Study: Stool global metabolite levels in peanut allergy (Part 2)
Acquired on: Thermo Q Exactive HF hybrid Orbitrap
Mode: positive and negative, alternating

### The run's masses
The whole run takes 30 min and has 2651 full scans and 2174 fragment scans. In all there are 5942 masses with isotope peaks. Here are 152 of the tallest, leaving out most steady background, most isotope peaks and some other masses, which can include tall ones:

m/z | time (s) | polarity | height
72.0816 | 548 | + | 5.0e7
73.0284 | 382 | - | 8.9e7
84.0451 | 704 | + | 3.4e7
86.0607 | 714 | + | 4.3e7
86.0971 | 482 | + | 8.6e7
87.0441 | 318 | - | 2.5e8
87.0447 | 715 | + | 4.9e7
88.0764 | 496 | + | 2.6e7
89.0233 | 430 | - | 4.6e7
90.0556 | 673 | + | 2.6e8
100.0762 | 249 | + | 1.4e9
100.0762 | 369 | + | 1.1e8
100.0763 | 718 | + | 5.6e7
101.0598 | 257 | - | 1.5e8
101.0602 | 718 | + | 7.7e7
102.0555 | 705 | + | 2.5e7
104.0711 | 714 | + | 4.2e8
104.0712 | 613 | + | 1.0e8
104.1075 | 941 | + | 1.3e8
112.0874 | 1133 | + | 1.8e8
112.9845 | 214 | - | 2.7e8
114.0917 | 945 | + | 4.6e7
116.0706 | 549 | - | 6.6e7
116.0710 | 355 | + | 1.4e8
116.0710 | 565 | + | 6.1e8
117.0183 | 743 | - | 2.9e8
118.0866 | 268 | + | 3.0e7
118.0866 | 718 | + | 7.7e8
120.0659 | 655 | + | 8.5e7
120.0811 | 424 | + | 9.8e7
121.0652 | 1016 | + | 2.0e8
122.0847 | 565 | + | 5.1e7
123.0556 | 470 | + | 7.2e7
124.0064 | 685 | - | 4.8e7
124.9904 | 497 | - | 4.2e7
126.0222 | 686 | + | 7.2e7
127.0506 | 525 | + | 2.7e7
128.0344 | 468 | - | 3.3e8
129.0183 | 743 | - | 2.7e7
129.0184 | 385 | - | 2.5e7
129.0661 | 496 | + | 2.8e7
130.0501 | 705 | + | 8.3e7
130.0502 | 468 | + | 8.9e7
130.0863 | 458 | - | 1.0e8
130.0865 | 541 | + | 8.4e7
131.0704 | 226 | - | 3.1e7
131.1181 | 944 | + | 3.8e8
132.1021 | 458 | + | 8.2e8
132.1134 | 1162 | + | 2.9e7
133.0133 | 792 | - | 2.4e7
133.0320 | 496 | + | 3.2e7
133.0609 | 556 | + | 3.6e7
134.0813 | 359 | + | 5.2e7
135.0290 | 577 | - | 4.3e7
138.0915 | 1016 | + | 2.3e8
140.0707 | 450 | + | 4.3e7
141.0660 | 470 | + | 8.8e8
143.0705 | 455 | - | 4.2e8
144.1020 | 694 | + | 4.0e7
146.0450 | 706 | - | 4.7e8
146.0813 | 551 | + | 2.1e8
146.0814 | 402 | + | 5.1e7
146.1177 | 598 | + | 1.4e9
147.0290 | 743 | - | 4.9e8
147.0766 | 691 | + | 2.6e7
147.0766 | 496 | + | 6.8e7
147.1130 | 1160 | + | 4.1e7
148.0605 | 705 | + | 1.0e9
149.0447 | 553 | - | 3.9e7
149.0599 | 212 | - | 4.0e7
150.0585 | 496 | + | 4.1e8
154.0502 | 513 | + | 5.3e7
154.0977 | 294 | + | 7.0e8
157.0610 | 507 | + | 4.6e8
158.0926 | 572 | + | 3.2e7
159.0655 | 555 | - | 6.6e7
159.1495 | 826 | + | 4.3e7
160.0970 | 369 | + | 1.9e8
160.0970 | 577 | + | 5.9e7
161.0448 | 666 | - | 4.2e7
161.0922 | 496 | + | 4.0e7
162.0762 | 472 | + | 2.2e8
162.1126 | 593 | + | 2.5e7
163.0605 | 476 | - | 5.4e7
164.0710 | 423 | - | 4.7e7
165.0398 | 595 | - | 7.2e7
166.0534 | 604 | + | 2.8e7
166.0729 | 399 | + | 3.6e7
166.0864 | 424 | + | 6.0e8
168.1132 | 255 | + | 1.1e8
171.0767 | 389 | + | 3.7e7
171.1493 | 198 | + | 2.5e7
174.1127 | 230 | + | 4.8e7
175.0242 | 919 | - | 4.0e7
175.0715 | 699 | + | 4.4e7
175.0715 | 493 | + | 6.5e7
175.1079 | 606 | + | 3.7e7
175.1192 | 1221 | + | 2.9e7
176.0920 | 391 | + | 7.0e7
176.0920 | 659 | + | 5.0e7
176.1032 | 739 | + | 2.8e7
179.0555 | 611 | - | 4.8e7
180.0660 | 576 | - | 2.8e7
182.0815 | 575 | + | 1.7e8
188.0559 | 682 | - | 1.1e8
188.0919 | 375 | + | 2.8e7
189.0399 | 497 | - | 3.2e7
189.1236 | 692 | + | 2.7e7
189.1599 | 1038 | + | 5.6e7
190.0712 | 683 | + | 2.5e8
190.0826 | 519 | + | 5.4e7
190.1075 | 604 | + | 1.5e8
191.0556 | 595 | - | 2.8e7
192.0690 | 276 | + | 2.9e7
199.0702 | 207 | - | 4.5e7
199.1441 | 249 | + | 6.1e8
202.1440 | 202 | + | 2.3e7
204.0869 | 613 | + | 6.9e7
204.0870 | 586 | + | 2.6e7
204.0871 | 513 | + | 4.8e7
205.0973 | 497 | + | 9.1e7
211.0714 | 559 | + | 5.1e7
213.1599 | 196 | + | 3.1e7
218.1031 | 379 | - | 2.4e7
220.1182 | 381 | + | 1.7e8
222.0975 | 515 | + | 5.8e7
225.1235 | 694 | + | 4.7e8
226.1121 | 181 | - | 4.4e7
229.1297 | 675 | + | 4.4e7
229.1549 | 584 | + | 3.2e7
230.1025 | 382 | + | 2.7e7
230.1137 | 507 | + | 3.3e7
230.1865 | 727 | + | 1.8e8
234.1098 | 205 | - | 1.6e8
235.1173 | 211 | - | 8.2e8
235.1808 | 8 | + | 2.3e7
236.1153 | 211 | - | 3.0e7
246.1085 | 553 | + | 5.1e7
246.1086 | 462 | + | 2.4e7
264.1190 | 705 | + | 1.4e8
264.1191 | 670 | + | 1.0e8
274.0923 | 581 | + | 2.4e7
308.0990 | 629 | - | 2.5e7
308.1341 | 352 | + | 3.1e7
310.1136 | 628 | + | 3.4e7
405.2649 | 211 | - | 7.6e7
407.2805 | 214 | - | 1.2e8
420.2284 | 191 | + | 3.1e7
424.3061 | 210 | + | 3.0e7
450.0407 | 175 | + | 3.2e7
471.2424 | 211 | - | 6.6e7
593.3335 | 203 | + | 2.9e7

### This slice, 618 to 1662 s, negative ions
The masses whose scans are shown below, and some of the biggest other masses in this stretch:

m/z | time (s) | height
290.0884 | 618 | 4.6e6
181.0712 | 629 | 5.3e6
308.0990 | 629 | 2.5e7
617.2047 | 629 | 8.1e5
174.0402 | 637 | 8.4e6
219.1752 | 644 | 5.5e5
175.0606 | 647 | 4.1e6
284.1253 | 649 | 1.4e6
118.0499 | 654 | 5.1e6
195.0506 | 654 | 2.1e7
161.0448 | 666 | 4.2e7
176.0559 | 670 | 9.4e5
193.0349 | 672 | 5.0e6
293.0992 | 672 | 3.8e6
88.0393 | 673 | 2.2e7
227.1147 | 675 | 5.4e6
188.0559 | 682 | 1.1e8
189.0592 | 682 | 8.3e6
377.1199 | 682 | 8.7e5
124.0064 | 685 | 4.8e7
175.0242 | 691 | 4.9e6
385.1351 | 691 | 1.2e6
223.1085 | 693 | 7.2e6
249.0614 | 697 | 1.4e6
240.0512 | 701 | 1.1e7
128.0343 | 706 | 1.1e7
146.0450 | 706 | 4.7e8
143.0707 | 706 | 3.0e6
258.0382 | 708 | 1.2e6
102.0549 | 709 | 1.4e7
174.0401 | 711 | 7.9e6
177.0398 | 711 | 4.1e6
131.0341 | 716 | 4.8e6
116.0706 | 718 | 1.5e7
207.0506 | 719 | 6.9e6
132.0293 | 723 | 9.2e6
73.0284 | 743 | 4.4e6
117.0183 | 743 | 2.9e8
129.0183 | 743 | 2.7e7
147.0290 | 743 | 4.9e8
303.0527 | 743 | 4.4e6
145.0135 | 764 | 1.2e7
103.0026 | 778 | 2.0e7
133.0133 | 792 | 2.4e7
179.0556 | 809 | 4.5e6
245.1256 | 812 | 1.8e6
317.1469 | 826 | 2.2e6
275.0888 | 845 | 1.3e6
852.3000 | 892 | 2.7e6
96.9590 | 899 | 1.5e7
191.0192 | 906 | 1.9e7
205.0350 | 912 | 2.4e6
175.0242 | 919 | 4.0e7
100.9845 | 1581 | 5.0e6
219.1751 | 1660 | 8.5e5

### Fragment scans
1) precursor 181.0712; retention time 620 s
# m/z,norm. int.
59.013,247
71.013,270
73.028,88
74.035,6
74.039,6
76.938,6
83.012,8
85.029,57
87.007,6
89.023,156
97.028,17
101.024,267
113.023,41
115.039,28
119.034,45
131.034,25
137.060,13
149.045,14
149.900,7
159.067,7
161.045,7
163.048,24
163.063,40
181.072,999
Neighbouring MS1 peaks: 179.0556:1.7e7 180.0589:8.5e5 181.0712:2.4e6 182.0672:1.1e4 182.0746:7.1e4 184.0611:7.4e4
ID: Ion formula C6H13O6-; adduct and structure open. May be an in-source fragment.

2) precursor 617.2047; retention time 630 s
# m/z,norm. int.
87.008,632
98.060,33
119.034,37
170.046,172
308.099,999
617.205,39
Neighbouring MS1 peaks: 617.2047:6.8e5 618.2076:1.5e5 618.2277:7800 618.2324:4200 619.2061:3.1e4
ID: Ion formula C22H37N2O18-; adduct and structure open. (p = 0.98). Likely class: Organooxygen compounds. This ion alone may not settle the call.
Peak formulas, by exact mass: 617.205 = C22H37N2O18- (precursor); 308.099 = C11H18NO9-; 170.046 = C7H8NO4-

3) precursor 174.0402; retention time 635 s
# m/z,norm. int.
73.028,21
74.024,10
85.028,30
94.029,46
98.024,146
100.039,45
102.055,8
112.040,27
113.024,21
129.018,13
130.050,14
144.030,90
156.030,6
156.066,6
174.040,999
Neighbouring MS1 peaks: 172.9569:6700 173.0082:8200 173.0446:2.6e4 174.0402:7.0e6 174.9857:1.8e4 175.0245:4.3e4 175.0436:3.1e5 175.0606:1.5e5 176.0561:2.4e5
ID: Precursor loses CH2O to 144.030, C2H2O3 to 100.039. No confident formula. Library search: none.

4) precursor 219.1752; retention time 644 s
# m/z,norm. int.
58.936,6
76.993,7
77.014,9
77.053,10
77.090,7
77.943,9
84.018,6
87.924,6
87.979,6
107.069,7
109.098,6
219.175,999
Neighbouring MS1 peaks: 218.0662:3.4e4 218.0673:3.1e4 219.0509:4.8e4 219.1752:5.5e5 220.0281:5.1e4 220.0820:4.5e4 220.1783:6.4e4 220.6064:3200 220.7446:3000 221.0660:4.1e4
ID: Tentative composition C15H23O-. A better scan would help confirm this.

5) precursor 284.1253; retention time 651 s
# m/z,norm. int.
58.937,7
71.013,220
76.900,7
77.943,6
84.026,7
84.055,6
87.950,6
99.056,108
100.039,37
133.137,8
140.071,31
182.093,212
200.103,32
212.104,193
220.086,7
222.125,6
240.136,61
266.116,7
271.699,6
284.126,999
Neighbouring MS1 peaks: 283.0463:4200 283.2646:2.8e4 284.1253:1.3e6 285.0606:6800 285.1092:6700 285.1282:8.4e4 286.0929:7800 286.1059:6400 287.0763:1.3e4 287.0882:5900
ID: C12H18N3O5-; most likely C12H19N3O5 as [M-H]-. No structure assigned. (p = 0.89).
Peak formulas, by exact mass: 284.126 = C12H18N3O5- (precursor); 240.136 = C11H18N3O3- loss of CO2; 212.104 = C9H14N3O3- loss of C3H4O2; 200.103 = C8H14N3O3- loss of C4H4O2; 182.093 = C8H12N3O2- loss of C4H6O3

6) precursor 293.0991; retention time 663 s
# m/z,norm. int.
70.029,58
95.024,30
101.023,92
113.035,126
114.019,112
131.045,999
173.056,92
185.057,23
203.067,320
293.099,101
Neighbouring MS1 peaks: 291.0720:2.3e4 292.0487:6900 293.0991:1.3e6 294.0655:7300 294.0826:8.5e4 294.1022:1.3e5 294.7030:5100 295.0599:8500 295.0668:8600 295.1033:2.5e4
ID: Precursor loses C6H10O5 to 131.045, C6H12O6 to 113.035. By mass alone: 173.056 C6H9N2O4-. Tentative formulas, best first: C11H13N6O4- 0.08. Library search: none.

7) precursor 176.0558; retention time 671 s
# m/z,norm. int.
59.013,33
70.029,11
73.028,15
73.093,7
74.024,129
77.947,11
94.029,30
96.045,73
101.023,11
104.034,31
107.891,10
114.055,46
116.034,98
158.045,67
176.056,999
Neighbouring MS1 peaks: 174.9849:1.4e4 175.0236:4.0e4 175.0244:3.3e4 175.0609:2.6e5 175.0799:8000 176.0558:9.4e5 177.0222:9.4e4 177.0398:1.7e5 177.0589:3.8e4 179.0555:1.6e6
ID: Precursor loses H2O to 158.045, C2H4O2 to 116.034. By mass alone: 70.029 C3H4NO-. No confident formula. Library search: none.

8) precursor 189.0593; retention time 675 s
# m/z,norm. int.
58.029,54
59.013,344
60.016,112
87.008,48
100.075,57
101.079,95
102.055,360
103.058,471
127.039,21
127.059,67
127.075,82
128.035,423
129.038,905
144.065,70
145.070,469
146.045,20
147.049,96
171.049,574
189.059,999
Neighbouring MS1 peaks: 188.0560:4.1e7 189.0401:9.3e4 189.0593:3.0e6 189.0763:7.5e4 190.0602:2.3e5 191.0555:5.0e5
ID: Precursor loses H2O to 171.049, CO2 to 145.070, C2H4O2 to 129.038, C3H2O3 to 103.058. Tentative formulas, best first: C8H13O3S- 0.80. Top candidate: [M-H]- of C8H14O3S. If C8H13O3S-: fragment formulas: 171.049 C8H11O2S-, 147.049 C6H11O2S-, 145.070 C7H13OS-, 129.038 C6H9OS-, 127.059 C7H11S-, 103.058 C5H11S-. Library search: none.

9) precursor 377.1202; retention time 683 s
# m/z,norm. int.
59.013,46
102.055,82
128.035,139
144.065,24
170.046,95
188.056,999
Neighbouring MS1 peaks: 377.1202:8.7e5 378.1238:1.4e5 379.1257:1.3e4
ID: Ion formula C14H21N2O10-; adduct and structure open. (p = 1.00).
Peak formulas, by exact mass: 188.056 = C7H10NO5- loss of C7H11NO5; 170.046 = C7H8NO4-

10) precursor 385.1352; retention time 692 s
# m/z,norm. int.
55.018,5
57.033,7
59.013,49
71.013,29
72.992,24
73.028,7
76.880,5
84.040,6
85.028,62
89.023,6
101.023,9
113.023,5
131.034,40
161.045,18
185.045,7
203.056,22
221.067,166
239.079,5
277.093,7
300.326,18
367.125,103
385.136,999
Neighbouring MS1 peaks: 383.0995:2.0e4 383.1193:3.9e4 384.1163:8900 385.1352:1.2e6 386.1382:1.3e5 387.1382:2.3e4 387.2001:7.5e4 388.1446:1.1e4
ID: Tentative composition C14H25O12-. (p = 0.74).
Peak formulas, by exact mass: 385.136 = C14H25O12- (precursor); 367.125 = C14H23O11- loss of H2O; 277.093 = C11H17O8- loss of C3H8O4; 221.067 = C8H13O7- loss of C6H12O5; 203.056 = C8H11O6- loss of C6H14O6; 185.045 = C8H9O5-; 161.045 = C6H9O5-

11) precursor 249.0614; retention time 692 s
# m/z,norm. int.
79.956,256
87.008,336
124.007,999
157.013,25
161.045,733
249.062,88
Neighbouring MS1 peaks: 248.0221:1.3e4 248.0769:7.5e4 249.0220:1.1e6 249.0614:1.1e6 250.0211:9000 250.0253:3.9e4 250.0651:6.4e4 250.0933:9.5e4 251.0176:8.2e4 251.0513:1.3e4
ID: Ion formula C9H13O8-; adduct and structure open. Much of the strong signal is not assigned to this ion.

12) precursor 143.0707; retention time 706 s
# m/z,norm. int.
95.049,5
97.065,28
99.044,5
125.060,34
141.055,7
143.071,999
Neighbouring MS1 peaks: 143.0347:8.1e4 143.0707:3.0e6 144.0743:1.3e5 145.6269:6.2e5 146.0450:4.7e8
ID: Precursor loses H2O to 125.060, CH2O2 to 97.065. No confident formula. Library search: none.

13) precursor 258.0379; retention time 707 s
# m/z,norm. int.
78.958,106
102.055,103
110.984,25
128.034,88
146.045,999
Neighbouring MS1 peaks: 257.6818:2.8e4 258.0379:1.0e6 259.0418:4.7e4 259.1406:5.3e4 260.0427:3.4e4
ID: Tentative formulas, best first: C6H13NO8P- 0.14. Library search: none.

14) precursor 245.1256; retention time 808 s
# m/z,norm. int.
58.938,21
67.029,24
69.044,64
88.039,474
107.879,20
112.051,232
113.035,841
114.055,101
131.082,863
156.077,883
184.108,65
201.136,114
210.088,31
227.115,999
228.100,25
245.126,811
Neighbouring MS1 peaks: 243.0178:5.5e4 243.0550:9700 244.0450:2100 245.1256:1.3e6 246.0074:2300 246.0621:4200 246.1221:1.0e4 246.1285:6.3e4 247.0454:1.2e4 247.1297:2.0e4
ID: Ion formula C9H17N4O4-; adduct and structure open. (p = 1.00). Likely class: Carboxylic acids and derivatives.
Peak formulas, by exact mass: 245.126 = C9H17N4O4- (precursor); 227.115 = C9H15N4O3- loss of H2O; 201.136 = C8H17N4O2- loss of CO2; 184.108 = C8H14N3O2- loss of CH3NO2; 156.077 = C6H10N3O2- loss of C3H7NO2

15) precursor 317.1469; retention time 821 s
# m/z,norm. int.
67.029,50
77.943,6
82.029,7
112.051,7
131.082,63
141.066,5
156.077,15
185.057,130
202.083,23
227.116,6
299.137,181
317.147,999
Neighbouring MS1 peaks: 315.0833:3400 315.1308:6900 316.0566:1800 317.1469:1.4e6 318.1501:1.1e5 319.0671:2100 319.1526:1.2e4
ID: Ion formula C12H21N4O6-; adduct and structure open. (p = 0.99). Likely class: Carboxylic acids and derivatives.
Peak formulas, by exact mass: 317.147 = C12H21N4O6- (precursor); 299.137 = C12H19N4O5- loss of H2O; 202.083 = C7H12N3O4- loss of C5H9NO2; 185.057 = C7H9N2O4- loss of C5H12N2O2; 131.082 = C5H11N2O2- loss of C7H10N2O4

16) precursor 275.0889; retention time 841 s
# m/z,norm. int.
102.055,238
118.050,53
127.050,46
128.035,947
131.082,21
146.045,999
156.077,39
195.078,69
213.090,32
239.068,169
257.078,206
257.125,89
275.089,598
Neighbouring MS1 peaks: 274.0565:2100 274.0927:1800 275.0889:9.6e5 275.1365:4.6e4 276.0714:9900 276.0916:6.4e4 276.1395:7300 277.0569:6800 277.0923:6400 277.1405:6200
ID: Precursor loses H2O to 257.078, 2 H2O to 239.068, C5H7NO3 to 146.045. No confident formula. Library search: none.

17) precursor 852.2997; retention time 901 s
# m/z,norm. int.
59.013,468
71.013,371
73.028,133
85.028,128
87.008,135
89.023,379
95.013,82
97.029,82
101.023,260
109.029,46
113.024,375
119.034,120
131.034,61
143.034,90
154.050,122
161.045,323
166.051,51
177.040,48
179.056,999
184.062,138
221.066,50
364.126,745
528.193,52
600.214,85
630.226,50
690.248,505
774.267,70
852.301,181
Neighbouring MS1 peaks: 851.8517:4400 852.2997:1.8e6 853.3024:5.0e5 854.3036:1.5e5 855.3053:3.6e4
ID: Ion formula C32H54NO25-; adduct and structure open. (p = 0.93).
Peak formulas, by exact mass: 852.301 = C32H54NO25- (precursor); 774.267 = C30H48NO22- loss of C2H6O3; 690.248 = C26H44NO20- loss of C6H10O5; 630.226 = C24H40NO18-; 600.214 = C23H38NO17-; 528.193 = C20H34NO15-; 364.126 = C14H22NO10-; 221.066 = C8H13O7-; 184.062 = C8H10NO4-; 179.056 = C6H11O6-; 177.040 = C6H9O6-; 166.051 = C8H8NO3-; 161.045 = C6H9O5-; 154.050 = C7H8NO3-; 109.029 = C6H5O2-

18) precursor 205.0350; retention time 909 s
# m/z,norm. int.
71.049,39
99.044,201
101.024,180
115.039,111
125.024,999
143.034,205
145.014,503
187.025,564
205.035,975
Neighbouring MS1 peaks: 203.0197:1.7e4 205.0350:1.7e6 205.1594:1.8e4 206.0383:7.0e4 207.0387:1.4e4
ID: Tentative composition C7H9O7-. The call may need more than this one scan.

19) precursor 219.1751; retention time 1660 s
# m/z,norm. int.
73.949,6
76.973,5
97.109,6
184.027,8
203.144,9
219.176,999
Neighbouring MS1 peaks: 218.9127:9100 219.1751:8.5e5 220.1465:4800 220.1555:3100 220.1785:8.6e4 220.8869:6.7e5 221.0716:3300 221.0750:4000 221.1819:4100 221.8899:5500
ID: Tentative composition C15H23O-.

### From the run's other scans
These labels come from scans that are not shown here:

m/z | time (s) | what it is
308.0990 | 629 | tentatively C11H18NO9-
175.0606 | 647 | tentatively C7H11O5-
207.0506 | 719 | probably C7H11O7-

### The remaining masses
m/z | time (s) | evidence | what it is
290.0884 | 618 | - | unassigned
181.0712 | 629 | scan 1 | probably C6H13O6-
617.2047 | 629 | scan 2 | probably C22H37N2O18-
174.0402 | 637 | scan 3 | unassigned
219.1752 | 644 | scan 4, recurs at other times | tentatively C15H23O- (perhaps background, or a peak's tail)
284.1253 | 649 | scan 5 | probably C12H19N3O5 [M-H]-
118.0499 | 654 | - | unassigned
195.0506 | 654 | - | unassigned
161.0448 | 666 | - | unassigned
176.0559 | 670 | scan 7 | unassigned
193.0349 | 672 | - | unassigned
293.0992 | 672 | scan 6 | unassigned
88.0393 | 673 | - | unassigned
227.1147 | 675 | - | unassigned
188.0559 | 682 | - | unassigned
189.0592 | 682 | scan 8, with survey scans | probably an isotope peak of 188.0559
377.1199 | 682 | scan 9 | C14H21N2O10-
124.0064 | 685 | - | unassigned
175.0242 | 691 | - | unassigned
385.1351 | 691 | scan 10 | tentatively C14H25O12-
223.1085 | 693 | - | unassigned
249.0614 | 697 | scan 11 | probably C9H13O8- (the spectrum may be mixed)
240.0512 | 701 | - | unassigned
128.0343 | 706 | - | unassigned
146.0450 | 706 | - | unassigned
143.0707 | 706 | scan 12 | unassigned
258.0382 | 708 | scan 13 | unassigned
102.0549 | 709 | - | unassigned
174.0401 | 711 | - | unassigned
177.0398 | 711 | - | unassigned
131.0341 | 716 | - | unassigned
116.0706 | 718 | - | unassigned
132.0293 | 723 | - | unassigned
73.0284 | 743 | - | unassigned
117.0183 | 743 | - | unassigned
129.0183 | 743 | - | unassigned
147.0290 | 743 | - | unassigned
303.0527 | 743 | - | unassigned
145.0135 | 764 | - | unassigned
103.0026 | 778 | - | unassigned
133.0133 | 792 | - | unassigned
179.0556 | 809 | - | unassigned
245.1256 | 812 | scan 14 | C9H17N4O4-
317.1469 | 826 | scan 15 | C12H21N4O6-
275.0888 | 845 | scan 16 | unassigned
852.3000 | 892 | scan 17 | C32H54NO25-
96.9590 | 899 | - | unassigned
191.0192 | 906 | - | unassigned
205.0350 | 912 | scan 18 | tentatively C7H9O7-
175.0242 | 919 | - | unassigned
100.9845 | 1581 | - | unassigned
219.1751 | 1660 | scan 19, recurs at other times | tentatively C15H23O- (perhaps background, or a peak's tail)